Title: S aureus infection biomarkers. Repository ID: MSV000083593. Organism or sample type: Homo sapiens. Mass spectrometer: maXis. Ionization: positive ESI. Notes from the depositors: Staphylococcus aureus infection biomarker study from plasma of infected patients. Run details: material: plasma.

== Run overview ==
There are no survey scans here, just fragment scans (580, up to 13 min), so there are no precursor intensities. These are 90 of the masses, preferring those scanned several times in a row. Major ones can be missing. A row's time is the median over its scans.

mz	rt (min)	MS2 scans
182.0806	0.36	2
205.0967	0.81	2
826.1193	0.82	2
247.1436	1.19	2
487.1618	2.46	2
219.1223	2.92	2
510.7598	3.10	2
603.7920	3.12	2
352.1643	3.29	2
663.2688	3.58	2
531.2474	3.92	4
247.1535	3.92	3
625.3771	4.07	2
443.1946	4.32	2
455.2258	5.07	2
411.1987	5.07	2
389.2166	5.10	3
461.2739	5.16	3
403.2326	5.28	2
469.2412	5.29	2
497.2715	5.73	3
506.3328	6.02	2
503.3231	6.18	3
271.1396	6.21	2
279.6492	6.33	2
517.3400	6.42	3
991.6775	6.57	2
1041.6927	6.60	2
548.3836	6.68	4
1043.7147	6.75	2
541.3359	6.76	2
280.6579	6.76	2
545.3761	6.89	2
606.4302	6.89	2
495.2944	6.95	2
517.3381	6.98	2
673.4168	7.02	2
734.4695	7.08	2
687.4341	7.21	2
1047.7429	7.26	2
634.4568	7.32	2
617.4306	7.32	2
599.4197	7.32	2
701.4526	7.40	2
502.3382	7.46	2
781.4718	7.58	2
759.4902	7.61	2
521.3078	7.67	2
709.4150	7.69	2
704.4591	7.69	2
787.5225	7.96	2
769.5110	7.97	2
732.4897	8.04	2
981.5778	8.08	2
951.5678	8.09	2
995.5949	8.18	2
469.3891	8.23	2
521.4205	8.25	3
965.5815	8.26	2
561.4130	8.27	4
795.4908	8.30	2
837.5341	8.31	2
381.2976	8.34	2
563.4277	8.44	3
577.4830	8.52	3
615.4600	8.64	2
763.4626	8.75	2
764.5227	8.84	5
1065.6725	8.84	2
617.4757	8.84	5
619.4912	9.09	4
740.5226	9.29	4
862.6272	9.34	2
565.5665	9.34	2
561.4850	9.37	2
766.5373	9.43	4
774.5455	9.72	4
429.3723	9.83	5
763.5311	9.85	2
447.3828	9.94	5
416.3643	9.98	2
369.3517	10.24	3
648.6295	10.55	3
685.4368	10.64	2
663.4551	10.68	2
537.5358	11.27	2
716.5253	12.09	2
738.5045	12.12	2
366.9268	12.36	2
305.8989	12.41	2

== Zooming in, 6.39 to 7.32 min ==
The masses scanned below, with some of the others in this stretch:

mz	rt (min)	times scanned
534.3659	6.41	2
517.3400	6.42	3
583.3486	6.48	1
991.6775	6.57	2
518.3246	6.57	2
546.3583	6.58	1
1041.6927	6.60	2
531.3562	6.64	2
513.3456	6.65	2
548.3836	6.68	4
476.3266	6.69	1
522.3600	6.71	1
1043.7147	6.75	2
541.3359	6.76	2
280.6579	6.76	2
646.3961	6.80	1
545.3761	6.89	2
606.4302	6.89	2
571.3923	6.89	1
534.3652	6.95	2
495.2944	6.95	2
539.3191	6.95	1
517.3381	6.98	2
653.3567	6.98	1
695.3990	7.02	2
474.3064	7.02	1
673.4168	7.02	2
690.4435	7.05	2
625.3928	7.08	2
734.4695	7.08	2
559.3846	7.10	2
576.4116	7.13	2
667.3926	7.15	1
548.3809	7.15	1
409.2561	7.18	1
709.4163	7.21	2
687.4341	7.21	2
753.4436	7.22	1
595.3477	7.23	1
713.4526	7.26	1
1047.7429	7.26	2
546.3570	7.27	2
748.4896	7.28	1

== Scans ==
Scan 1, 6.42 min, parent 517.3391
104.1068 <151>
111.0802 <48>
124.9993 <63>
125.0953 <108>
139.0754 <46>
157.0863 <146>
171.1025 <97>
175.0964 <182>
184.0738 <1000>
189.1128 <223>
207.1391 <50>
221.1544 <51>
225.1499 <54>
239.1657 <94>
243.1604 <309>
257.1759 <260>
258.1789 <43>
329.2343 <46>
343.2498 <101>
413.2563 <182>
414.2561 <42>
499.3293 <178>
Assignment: Ion C26H50N2O6P+, likely [M+H]+ of C26H49N2O6P; structure open.
Peak formulas, by exact mass:
  104.1068 = C5H14NO+
  111.0802 = C7H11O+
  125.0953 = C8H13O+
  139.0754 = C8H11O2+
  157.0863 = C8H13O3+
  207.1391 = C13H19O2+
  221.1544 = C14H21O2+
  413.2563 = C21H38N2O4P+ (loss of C5H12O2)
  499.3293 = C26H48N2O5P+ (loss of H2O)

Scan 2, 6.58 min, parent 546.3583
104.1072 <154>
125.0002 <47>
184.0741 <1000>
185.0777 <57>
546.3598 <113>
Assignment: The ion is C28H53NO7P+.
Peak formulas, by exact mass:
  104.1072 = C5H14NO+
  125.0002 = C2H6O4P+

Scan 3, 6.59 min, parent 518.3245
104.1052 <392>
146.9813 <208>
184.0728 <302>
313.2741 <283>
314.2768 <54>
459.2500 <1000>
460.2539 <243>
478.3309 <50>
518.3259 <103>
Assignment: C24H50NO7P, [M+Na]+: LPC 16:0 or an isomer (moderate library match).
Peak formulas, by exact mass:
  104.1052 = C5H14NO+
  146.9813 = C2H5NaO4P+
  313.2741 = C19H37O3+
  459.2500 = C21H41NaO7P+ (loss of C3H9N)

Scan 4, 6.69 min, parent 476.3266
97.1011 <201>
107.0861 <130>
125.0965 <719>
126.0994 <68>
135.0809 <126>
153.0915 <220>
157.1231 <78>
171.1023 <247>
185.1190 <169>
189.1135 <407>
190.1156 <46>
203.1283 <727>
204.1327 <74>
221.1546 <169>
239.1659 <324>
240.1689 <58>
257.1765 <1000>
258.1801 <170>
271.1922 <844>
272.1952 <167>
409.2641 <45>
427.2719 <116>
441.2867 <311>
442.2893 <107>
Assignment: The ion is C24H46NO8+.
Peak formulas, by exact mass:
  97.1011 = C7H13+
  107.0861 = C8H11+
  125.0965 = C8H13O+
  135.0809 = C9H11O+
  153.0915 = C9H13O2+
  157.1231 = C9H17O2+
  171.1023 = C9H15O3+
  203.1283 = C10H19O4+
  221.1546 = C14H21O2+
  271.1922 = C15H27O4+
  427.2719 = C23H39O7+
  441.2867 = C24H41O7+ (loss of H2O + NH3)

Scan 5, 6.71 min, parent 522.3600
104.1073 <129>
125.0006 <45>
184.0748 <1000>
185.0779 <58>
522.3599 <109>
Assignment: Lipid LPC 18:1 (C26H52NO7P, [M+H]+), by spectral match.
Peak formulas, by exact mass:
  104.1073 = C5H14NO+
  125.0006 = C2H6O4P+

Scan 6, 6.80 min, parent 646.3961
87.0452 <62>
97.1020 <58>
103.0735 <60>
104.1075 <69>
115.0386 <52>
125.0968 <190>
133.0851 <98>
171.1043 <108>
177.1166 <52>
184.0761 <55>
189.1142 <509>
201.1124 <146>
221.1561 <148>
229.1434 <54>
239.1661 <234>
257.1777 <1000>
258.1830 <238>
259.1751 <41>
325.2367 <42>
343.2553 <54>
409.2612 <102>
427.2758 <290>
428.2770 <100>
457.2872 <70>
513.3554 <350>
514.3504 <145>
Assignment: Neutral losses: C5H8O4 to 514.3504. By mass alone: 104.1075 C5H14NO+, 97.1020 C7H13+, 87.0452 C4H7O2+.

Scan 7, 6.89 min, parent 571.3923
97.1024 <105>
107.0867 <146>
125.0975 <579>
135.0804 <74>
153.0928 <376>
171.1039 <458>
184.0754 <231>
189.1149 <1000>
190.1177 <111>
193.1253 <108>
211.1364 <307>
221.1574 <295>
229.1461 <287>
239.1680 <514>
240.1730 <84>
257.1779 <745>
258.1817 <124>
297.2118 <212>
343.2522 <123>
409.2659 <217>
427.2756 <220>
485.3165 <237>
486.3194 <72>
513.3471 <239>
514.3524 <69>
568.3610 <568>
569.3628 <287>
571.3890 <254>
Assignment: By mass alone: 107.0867 C8H11+, 97.1024 C7H13+.

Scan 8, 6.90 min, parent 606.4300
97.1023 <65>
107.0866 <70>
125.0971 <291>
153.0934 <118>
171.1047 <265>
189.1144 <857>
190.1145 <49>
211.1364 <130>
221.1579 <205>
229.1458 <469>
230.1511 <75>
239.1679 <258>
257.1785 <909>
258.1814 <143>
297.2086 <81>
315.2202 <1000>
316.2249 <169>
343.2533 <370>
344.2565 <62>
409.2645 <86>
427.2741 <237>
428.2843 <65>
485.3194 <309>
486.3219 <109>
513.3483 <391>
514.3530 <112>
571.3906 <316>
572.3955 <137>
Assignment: Neutral losses: H2O + NH3 to 571.3906. By mass alone: 125.0971 C8H13O+, 107.0866 C8H11+, 97.1023 C7H13+.

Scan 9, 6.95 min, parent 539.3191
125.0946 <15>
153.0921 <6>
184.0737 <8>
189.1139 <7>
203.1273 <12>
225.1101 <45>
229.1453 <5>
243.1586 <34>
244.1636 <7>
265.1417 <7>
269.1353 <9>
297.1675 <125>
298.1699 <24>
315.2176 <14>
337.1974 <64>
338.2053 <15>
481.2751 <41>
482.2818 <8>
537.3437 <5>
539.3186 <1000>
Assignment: Ion C27H48NaO9+, likely [M+Na]+ of C27H48O9; structure open. This ion alone may not settle the call.
Peak formulas, by exact mass:
  153.0921 = C9H13O2+
  203.1273 = C10H19O4+
  315.2176 = C17H31O5+
  539.3186 = precursor

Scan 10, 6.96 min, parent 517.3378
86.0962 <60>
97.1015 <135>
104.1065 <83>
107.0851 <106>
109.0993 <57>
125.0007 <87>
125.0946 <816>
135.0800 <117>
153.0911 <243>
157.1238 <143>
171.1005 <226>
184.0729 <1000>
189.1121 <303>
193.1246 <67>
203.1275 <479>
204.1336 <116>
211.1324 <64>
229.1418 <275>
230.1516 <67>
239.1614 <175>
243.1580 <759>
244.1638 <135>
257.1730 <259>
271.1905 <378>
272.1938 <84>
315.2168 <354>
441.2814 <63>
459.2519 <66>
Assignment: Comes out with scan 9, and together they fit one molecule, C27H48O9, as [M+Na]+ there and [M+H]+ here. Going by this scan only: The ion is C26H50N2O6P+. A better scan would help confirm this.

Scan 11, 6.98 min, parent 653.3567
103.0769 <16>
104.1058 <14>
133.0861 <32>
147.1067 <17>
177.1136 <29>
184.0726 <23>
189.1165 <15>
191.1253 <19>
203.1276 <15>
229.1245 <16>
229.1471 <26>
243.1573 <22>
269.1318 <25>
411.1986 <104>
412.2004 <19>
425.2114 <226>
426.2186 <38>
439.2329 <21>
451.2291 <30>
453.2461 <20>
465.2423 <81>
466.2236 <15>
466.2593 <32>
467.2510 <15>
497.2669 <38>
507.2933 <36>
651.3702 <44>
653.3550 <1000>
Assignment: Neutral losses: C6H10O4 to 507.2933. By mass alone: 104.1058 C5H14NO+.

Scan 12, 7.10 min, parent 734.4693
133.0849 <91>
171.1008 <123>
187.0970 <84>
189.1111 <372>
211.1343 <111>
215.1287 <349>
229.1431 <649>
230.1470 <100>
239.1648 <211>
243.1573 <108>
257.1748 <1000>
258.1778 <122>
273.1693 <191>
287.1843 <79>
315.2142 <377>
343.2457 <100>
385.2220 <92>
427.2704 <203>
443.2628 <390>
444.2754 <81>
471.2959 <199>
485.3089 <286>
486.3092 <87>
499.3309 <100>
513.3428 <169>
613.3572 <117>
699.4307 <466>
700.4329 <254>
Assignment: Neutral losses: H2O + NH3 to 699.4307. Candidate ion formulas, none certain: C37H68NO13+, score 0.18.

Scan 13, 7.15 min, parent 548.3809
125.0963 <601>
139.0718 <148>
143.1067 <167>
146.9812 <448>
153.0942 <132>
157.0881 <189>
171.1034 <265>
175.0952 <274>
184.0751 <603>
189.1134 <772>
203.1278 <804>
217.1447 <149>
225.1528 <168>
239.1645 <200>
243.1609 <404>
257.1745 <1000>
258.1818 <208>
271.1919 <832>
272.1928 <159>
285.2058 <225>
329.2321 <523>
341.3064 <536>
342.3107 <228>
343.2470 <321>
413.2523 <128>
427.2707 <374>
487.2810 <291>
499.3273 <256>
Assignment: Unassigned.

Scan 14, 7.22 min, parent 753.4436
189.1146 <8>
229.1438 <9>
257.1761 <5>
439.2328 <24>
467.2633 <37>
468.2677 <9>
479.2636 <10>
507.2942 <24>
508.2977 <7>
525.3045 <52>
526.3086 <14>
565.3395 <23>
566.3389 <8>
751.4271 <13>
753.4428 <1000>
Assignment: Candidate ion formulas, none certain: C40H65O13+, score 0.18.

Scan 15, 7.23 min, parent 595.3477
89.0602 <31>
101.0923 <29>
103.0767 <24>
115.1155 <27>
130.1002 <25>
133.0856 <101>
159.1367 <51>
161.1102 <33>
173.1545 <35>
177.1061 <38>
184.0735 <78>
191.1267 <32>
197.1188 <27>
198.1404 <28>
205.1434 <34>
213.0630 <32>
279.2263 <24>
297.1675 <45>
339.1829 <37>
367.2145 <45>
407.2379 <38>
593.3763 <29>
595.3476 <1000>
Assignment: By mass alone: 103.0767 C5H11O2+, 89.0602 C4H9O2+. Possible markers: 89.0602 (polyethylene glycol unit).

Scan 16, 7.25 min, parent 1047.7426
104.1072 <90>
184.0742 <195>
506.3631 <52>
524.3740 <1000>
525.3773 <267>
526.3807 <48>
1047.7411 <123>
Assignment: The ion is C52H109N2O14P2+. Some main peaks are unassigned, so the spectrum may be mixed.

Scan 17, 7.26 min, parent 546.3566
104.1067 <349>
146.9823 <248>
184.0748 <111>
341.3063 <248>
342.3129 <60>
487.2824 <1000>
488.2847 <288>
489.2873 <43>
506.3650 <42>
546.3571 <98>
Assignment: A weak lead: LPC 18:0, C26H54NO7P, [M+Na]+.
Peak formulas, by exact mass:
  104.1067 = C5H14NO+
  184.0748 = C12H10NO+
  487.2824 = C23H45NaO7P+ (loss of C3H9N)
  546.3571 = precursor

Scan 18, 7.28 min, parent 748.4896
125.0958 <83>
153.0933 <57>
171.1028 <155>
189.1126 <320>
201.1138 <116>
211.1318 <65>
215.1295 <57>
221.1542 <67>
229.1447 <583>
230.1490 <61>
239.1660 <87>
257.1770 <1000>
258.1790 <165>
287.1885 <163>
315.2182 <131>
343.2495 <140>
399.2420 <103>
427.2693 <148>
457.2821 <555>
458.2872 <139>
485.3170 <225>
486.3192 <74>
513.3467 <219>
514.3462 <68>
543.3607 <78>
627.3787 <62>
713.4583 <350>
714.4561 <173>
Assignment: Candidate ion formulas, none certain: C42H71NO8P+, score 0.26.

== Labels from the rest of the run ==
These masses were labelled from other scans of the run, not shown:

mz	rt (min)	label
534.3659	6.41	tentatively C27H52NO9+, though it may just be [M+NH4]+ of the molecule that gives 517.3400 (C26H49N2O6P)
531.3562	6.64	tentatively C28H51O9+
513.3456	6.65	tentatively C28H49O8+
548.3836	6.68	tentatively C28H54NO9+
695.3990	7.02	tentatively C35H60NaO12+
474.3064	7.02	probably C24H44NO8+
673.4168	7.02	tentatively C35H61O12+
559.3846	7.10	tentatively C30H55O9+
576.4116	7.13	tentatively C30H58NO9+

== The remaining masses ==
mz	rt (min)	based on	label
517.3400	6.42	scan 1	probably C26H49N2O6P [M+H]+
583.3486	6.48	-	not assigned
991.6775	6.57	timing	probably [2M+H]+ of the molecule that gives 518.3246 (tentatively LPC 16:0 or an isomer)
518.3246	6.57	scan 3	tentatively LPC 16:0 or an isomer, C24H50NO7P [M+Na]+
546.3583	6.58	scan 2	C28H53NO7P+
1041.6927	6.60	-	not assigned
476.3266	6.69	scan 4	C24H46NO8+
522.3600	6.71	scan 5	putatively LPC 18:1, C26H52NO7P [M+H]+
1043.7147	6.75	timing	probably [2M+H]+ of the molecule that gives 522.3600 (putatively LPC 18:1)
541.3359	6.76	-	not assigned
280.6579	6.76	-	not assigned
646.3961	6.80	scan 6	not assigned
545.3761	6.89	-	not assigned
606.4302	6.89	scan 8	not assigned
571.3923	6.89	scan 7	not assigned
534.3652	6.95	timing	probably [M+NH4]+ of the molecule that gives 539.3191 (C27H48O9)
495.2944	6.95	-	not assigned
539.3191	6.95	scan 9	probably C27H48O9 [M+Na]+
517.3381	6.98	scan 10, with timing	probably C26H50N2O6P+, though it may just be [M+H]+ of the molecule that gives 539.3191 (C27H48O9)
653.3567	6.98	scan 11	not assigned
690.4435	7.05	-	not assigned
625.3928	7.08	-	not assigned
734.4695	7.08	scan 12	not assigned
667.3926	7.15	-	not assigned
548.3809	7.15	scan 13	not assigned
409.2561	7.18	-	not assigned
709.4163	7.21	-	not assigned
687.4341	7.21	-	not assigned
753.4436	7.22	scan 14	not assigned
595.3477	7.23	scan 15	not assigned
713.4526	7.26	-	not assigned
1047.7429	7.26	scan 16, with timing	probably [2M+H]+ of the molecule that gives 546.3570 (tentatively LPC 18:0)
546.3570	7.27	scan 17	tentatively LPC 18:0, C26H54NO7P [M+Na]+
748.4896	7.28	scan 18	not assigned

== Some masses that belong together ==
- At 6.57 min, 2 masses probably come from one molecule, tentatively LPC 16:0 or an isomer (C24H50NO7P): 518.3246 [M+Na]+ and 991.6775 [2M+H]+.
- At 6.71 min, 2 masses probably come from one molecule, putatively LPC 18:1 (C26H52NO7P): 522.3600 [M+H]+ and 1043.7147 [2M+H]+.
- At 6.95 min, 2 masses probably come from one molecule, C27H48O9: 539.3191 [M+Na]+ and 534.3652 [M+NH4]+.
- At 7.27 min, 2 masses probably come from one molecule, tentatively LPC 18:0 (C26H54NO7P): 546.3570 [M+Na]+ and 1047.7429 [2M+H]+.